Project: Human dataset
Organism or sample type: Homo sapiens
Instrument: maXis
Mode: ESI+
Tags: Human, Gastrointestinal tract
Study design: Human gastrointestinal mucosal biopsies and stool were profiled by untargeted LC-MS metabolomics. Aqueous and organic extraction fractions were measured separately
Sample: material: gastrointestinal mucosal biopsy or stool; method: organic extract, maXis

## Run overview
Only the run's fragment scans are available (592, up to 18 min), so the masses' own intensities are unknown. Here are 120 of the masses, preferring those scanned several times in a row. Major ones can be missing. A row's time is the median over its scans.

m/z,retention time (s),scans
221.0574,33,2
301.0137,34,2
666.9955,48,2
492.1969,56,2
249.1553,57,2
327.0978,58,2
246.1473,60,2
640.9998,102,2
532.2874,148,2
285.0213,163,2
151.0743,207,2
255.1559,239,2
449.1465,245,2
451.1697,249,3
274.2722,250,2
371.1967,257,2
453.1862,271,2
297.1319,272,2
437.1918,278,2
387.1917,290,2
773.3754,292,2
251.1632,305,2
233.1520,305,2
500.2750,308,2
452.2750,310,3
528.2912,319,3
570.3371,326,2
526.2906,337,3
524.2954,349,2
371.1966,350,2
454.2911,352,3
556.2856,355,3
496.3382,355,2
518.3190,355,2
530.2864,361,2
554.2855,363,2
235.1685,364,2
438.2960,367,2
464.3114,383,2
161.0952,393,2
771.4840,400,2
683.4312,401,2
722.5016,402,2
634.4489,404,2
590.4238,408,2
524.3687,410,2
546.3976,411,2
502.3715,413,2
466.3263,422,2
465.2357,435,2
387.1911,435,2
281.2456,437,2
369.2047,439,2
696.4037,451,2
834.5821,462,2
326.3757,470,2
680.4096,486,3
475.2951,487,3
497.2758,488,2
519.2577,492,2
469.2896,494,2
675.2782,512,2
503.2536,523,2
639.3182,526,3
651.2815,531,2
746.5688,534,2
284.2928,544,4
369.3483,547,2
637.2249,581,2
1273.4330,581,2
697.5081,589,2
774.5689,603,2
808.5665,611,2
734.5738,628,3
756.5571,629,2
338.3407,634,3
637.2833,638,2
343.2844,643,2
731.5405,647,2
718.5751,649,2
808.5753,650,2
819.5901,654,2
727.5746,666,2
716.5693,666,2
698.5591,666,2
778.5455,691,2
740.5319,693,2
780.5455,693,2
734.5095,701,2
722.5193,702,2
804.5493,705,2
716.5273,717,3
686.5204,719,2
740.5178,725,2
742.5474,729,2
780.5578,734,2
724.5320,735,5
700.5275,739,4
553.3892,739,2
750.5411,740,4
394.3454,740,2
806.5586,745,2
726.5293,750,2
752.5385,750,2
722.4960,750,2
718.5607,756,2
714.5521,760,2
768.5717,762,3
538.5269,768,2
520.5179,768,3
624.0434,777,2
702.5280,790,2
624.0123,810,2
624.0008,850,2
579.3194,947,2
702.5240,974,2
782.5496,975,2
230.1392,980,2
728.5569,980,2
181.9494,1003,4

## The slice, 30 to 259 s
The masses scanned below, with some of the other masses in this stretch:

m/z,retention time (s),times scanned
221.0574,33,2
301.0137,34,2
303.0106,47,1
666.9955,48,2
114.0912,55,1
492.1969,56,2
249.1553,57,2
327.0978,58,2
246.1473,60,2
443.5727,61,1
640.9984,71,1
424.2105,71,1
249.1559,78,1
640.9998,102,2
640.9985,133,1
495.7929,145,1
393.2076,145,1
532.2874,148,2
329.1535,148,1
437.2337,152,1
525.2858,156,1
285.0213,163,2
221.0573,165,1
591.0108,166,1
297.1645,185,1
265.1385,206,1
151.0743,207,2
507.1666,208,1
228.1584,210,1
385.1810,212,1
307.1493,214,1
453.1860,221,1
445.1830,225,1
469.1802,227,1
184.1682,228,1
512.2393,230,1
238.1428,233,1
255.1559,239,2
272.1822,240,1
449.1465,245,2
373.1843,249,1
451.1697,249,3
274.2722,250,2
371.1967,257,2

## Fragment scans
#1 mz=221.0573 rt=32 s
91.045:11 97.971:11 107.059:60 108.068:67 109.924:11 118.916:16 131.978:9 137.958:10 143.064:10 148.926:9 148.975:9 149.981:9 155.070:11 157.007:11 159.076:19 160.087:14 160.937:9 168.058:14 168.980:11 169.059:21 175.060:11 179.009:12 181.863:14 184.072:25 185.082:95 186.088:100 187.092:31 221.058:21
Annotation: Best ion formula, uncertain: C10H10ClN4+. A better scan would help confirm this.
Annotated peaks:
107.059: C6H7N2+ (C4H3ClN2 lost)
160.087: C9H10N3+ (CClN lost)
185.082: C10H9N4+ (HCl lost)
221.058: C10H10ClN4+ precursor

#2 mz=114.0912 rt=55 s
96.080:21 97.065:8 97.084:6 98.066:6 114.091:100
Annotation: C6H12NO+; most likely C6H11NO as [M+H]+. No structure assigned.
Annotated peaks:
96.080: C6H10N+ (H2O lost)
97.065: C6H9O+ (NH3 lost)
114.091: C6H12NO+ precursor

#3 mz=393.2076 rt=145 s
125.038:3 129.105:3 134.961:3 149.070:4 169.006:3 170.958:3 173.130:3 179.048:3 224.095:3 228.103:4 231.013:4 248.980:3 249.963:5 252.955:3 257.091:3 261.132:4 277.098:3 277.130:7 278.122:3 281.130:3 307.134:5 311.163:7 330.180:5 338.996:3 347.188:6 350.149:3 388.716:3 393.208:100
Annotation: Composition C16H34NaO9+; not identified further. Another ion of the same compound would help confirm this.

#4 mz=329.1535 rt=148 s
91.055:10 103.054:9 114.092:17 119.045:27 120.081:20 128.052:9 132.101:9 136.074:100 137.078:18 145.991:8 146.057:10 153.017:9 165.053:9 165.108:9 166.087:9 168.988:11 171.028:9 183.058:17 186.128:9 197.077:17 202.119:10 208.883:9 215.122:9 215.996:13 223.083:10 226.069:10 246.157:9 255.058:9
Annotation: Best ion formula, uncertain: C15H25N2O4S+. A better scan would help confirm this.
Annotated peaks:
91.055: C7H7+
103.054: C8H7+
114.092: C6H12NO+
119.045: C3H7N2O3+
120.081: C8H10N+
128.052: C6H10NS+
132.101: C6H14NO2+ (C9H11NO2S lost)
136.074: C8H10NO+ (C7H15NO3S lost)
145.991: C4H4NO3S+ (C11H21NO lost)
153.017: C7H5O4+ (C8H20N2S lost)
165.053: C9H9O3+ (C6H16N2OS lost)
166.087: C9H12NO2+ (C6H13NO2S lost)
171.028: C11H7S+
183.058: C8H11N2OS+ (C7H14O3 lost)
186.128: C13H16N+
215.122: C10H19N2OS+ (C5H6O3 lost)
226.069: C14H12NS+

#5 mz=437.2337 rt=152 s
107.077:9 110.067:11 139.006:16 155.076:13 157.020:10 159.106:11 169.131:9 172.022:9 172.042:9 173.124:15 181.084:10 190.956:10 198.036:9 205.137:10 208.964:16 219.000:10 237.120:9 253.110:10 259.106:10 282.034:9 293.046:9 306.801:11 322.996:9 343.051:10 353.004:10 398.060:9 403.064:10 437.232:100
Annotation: Best ion formula, uncertain: C18H38NaO10+. Another ion of the same compound would help confirm this. Some main peaks are unassigned, so the spectrum may be mixed.

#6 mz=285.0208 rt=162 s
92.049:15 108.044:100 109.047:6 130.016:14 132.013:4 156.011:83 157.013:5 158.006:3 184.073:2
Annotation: Tentatively Sulfachloropyridazine, Nc1ccc(S(=O)(=O)Nc2ccc(Cl)nn2)cc1 (C10H9ClN4O2S, [M+H]+).
Structure candidates for C10H9ClN4O2S [M+H]+, most likely first:
Sulfachloropyridazine, Nc1ccc(S(=O)(=O)Nc2ccc(Cl)nn2)cc1 0.50
Sulfaclozine, Nc1ccc(S(=O)(=O)Nc2cncc(Cl)n2)cc1 0.06
none of these 0.44
Annotated peaks:
92.049: C6H6N+ (C4H4ClN3O2S lost)
108.044: C6H6NO+ (C4H4ClN3OS lost)
130.016: C4H5ClN3+ (C6H5NO2S lost)
156.011: C6H6NO2S+ (C4H4ClN3 lost)

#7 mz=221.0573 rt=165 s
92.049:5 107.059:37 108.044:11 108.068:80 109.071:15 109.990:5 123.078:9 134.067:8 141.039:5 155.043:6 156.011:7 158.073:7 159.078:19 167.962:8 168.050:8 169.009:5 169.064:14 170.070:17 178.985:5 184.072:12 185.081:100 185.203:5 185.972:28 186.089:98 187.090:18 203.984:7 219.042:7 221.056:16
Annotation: C10H10ClN4+; most likely C10H9ClN4 as [M+H]+. No structure assigned.
Structure candidates for C10H9ClN4 [M+H]+, most likely first:
4-N-(6-chloropyridazin-3-yl)benzene-1,4-diamine, Nc1ccc(Nc2ccc(Cl)nn2)cc1 0.22
none of these 0.78
Annotated peaks:
92.049: C6H6N+ (C4H4ClN3 lost)
107.059: C6H7N2+ (C4H3ClN2 lost)
170.070: C10H8N3+ (H2ClN lost)
185.081: C10H9N4+ (HCl lost)
221.056: C10H10ClN4+ precursor

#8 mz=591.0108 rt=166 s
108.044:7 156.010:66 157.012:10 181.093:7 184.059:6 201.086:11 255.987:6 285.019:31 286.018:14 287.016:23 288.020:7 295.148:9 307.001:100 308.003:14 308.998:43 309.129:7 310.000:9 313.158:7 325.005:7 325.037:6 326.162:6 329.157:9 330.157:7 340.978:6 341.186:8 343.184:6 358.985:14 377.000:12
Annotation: Best ion formula, uncertain: C20H18Cl2N8NaO4S2+. A better scan would help confirm this.
Annotated peaks:
108.044: C6H6NO+

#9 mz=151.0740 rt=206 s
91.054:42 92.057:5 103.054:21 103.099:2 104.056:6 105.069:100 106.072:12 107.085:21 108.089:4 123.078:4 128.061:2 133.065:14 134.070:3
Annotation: Best ion formula, uncertain: C9H11O2+.
Annotated peaks:
91.054: C7H7+ (C2H4O2 lost)
103.054: C8H7+ (CH4O2 lost)
105.069: C8H9+ (CH2O2 lost)
107.085: C8H11+ (CO2 lost)
133.065: C9H9O+ (H2O lost)

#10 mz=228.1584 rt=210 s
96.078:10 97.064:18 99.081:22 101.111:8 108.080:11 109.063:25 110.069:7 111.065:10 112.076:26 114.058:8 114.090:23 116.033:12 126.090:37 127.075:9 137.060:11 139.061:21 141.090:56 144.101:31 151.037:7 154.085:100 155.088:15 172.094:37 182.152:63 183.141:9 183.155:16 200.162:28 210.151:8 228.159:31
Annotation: C12H22NO3+; most likely C12H21NO3 as [M+H]+. No structure assigned.
Annotated peaks:
97.064: C6H9O+ (C6H13NO2 lost)
99.081: C6H11O+ (C6H11NO2 lost)
108.080: C7H10N+ (C5H12O3 lost)
109.063: C7H9O+ (C5H13NO2 lost)
112.076: C6H10NO+ (C6H12O2 lost)
114.090: C6H12NO+ (C6H10O2 lost)
116.033: C4H6NO3+ (C8H16 lost)
126.090: C7H12NO+ (C5H10O2 lost)
127.075: C7H11O2+ (C5H11NO lost)
141.090: C8H13O2+ (C4H9NO lost)
144.101: C7H14NO2+ (C5H8O lost)
154.085: C8H12NO2+ (C4H10O lost)
182.152: C11H20NO+ (CH2O2 lost)
200.162: C11H22NO2+ (CO lost)
228.159: C12H22NO3+ precursor

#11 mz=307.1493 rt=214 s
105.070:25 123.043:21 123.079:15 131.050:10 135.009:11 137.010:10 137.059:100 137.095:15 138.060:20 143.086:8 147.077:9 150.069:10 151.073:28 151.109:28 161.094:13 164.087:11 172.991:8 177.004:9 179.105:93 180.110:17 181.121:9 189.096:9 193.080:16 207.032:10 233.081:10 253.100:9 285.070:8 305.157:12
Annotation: Best ion formula, uncertain: C15H24NaO5+. A better scan would help confirm this.
Annotated peaks:
105.070: C8H9+
123.043: C7H7O2+ (C8H17NaO3 lost)
131.050: C9H7O+
137.059: C8H9O2+ (C7H15NaO3 lost)
143.086: C11H11+
147.077: C8H12NaO+ (C7H12O4 lost)
151.073: C7H12NaO2+ (C8H12O3 lost)
161.094: C9H14NaO+ (C6H10O4 lost)

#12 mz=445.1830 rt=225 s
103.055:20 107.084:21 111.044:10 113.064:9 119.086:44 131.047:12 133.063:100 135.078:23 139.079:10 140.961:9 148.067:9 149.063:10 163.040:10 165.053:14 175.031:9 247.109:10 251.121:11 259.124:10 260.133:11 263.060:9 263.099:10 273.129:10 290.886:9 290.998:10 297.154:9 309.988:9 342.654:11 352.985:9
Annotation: Best ion formula, uncertain: C24H29O8+. A better scan would help confirm this.
Annotated peaks:
103.055: C8H7+
107.084: C8H11+
111.044: C6H7O2+
119.086: C9H11+
131.047: C9H7O+
133.063: C9H9O+
163.040: C9H7O3+
165.053: C9H9O3+
247.109: C18H15O+ (C6H14O7 lost)
273.129: C13H21O6+ (C11H8O2 lost)

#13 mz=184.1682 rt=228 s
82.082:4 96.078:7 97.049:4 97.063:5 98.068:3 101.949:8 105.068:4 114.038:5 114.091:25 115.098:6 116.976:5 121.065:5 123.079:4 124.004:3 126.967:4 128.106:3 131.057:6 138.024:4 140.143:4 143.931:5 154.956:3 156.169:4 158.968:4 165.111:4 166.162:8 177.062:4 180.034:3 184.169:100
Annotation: Best ion formula, uncertain: C11H22NO+.

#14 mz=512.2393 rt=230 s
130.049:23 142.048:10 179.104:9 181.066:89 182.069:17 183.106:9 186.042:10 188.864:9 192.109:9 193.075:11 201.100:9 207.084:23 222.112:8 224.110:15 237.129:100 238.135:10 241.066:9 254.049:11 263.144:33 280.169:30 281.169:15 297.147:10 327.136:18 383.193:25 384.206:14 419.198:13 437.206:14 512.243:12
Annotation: C24H38N3O7S+; most likely C24H37N3O7S as [M+H]+. No structure assigned. Class: Carboxylic acids and derivatives. A better scan would help confirm this.
Structure candidates for C24H37N3O7S [M+H]+, most likely first:
CC(C)(C)c1cc(SCC(NC(=O)CCC(N)C(=O)O)C(=O)NCC(=O)O)cc(C(C)(C)C)c1O (in silico) 0.18
none of these 0.82
Annotated peaks:
130.049: C5H8NO3+
142.048: C6H8NO3+
186.042: C4H12NO5S+
193.075: C13H9N2+
201.100: C12H13N2O+
222.112: C12H16NO3+
254.049: C11H12NO4S+
327.136: C15H23N2O4S+ (C9H15NO3 lost)
419.198: C22H31N2O4S+ (C2H7NO3 lost)
437.206: C22H33N2O5S+ (C2H5NO2 lost)
512.243: C24H38N3O7S+ precursor

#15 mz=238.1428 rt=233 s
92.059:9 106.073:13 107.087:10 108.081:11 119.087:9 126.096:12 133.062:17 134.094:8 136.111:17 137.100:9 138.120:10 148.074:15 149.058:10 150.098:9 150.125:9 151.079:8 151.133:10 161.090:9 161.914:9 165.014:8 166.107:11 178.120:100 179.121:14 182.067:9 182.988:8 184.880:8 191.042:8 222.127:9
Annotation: Best ion formula, uncertain: C13H20NO3+. A better scan would help confirm this.
Annotated peaks:
107.087: C8H11+ (C5H9NO3 lost)
108.081: C7H10N+ (C6H10O3 lost)
136.111: C9H14N+ (C4H6O3 lost)
148.074: C9H10NO+ (C4H10O2 lost)
149.058: C9H9O2+ (C4H11NO lost)
178.120: C11H16NO+ (C2H4O2 lost)

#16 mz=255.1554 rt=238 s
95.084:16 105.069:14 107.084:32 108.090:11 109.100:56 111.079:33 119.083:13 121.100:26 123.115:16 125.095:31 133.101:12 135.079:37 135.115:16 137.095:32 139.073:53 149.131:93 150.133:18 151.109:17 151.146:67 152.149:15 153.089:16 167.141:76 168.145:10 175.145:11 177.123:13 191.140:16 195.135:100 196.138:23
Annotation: Best ion formula, uncertain: C12H24NaO4+. A better scan would help confirm this.
Annotated peaks:
133.101: C10H13+
137.095: C9H13O+
151.109: C8H16NaO+ (C4H8O3 lost)
153.089: C7H14NaO2+ (C5H10O2 lost)
177.123: C10H18NaO+ (C2H6O3 lost)
191.140: C11H20NaO+ (CH2O2 + H2O lost)
195.135: C10H20NaO2+ (C2H4O2 lost)

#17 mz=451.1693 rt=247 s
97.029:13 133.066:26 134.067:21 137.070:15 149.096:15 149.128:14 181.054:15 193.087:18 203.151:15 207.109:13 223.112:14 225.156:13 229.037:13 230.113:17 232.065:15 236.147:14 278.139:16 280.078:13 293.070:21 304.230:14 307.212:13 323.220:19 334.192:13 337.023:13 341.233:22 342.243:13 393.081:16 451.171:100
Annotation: Best ion formula, uncertain: C24H28NaO7+. Another ion of the same compound would help confirm this. Some main peaks are unassigned, so the spectrum may be mixed.

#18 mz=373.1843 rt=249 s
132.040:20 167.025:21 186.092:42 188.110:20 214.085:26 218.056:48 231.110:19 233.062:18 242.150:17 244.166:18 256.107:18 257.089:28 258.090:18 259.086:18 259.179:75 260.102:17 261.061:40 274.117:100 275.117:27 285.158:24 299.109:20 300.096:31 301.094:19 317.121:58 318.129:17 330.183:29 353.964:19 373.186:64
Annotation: Probably not a sample metabolite as such: calcium adduct ion, CaC15H31N3O5+.

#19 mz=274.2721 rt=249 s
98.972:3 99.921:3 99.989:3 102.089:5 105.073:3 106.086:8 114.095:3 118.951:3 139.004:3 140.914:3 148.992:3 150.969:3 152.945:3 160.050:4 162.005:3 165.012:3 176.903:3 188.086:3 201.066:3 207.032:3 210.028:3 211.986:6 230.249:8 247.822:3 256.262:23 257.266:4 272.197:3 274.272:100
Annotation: Best ion formula, uncertain: C16H36NO2+.

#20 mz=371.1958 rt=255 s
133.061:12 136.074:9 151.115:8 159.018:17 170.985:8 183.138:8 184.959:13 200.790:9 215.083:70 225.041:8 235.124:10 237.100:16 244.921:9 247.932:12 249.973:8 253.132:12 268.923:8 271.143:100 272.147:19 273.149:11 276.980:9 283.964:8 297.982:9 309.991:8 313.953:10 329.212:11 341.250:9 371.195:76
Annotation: C21H27N2O4+; most likely C21H26N2O4 as [M+H]+. No structure assigned. A better scan would help confirm this.
Annotated peaks:
133.061: C4H9N2O3+
136.074: C8H10NO+
183.138: C11H19O2+ (C10H8N2O2 lost)
215.083: C12H11N2O2+ (C9H16O2 lost)
235.124: C16H15N2+ (C5H12O4 lost)
237.100: C15H13N2O+ (C6H14O3 lost)
253.132: C16H17N2O+ (C5H10O3 lost)
271.143: C16H19N2O2+ (C5H8O2 lost)
371.195: C21H27N2O4+ precursor

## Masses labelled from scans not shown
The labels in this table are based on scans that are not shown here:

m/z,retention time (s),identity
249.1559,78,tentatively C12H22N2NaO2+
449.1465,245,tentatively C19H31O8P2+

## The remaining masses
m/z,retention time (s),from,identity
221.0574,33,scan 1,tentatively C10H10ClN4+
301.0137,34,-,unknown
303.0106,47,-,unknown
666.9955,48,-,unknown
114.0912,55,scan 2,probably C6H11NO [M+H]+
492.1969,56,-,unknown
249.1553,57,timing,probably [2M+Na]+ of the molecule that gives 114.0912 (C6H11NO)
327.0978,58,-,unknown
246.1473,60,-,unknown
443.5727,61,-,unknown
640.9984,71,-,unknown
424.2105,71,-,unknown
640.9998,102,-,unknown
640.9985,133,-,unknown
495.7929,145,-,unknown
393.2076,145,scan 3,probably C16H34NaO9+
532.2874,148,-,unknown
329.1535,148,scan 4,tentatively C15H25N2O4S+
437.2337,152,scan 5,tentatively C18H38NaO10+ (the spectrum may be mixed)
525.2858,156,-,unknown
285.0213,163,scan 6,"tentatively Sulfachloropyridazine, C10H9ClN4O2S [M+H]+, often an added standard"
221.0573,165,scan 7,probably C10H9ClN4 [M+H]+
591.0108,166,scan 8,tentatively C20H18Cl2N8NaO4S2+
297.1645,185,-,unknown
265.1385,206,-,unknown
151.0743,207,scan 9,tentatively C9H11O2+
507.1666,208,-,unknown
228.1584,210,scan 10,probably C12H21NO3 [M+H]+
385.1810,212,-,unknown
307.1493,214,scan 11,tentatively C15H24NaO5+
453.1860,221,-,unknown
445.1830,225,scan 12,tentatively C24H29O8+
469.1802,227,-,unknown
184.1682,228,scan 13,tentatively C11H22NO+
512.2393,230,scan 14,probably C24H37N3O7S [M+H]+
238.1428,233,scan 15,tentatively C13H20NO3+
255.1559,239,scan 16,tentatively C12H24NaO4+
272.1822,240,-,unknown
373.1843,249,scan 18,probably a calcium adduct ion
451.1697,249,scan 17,tentatively C24H28NaO7+ (the spectrum may be mixed)
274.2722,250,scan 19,tentatively C16H36NO2+
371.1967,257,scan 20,probably C21H26N2O4 [M+H]+

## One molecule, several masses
- At 55 s, 2 masses probably come from one molecule, C6H11NO: 114.0912 [M+H]+ and 249.1553 [2M+Na]+.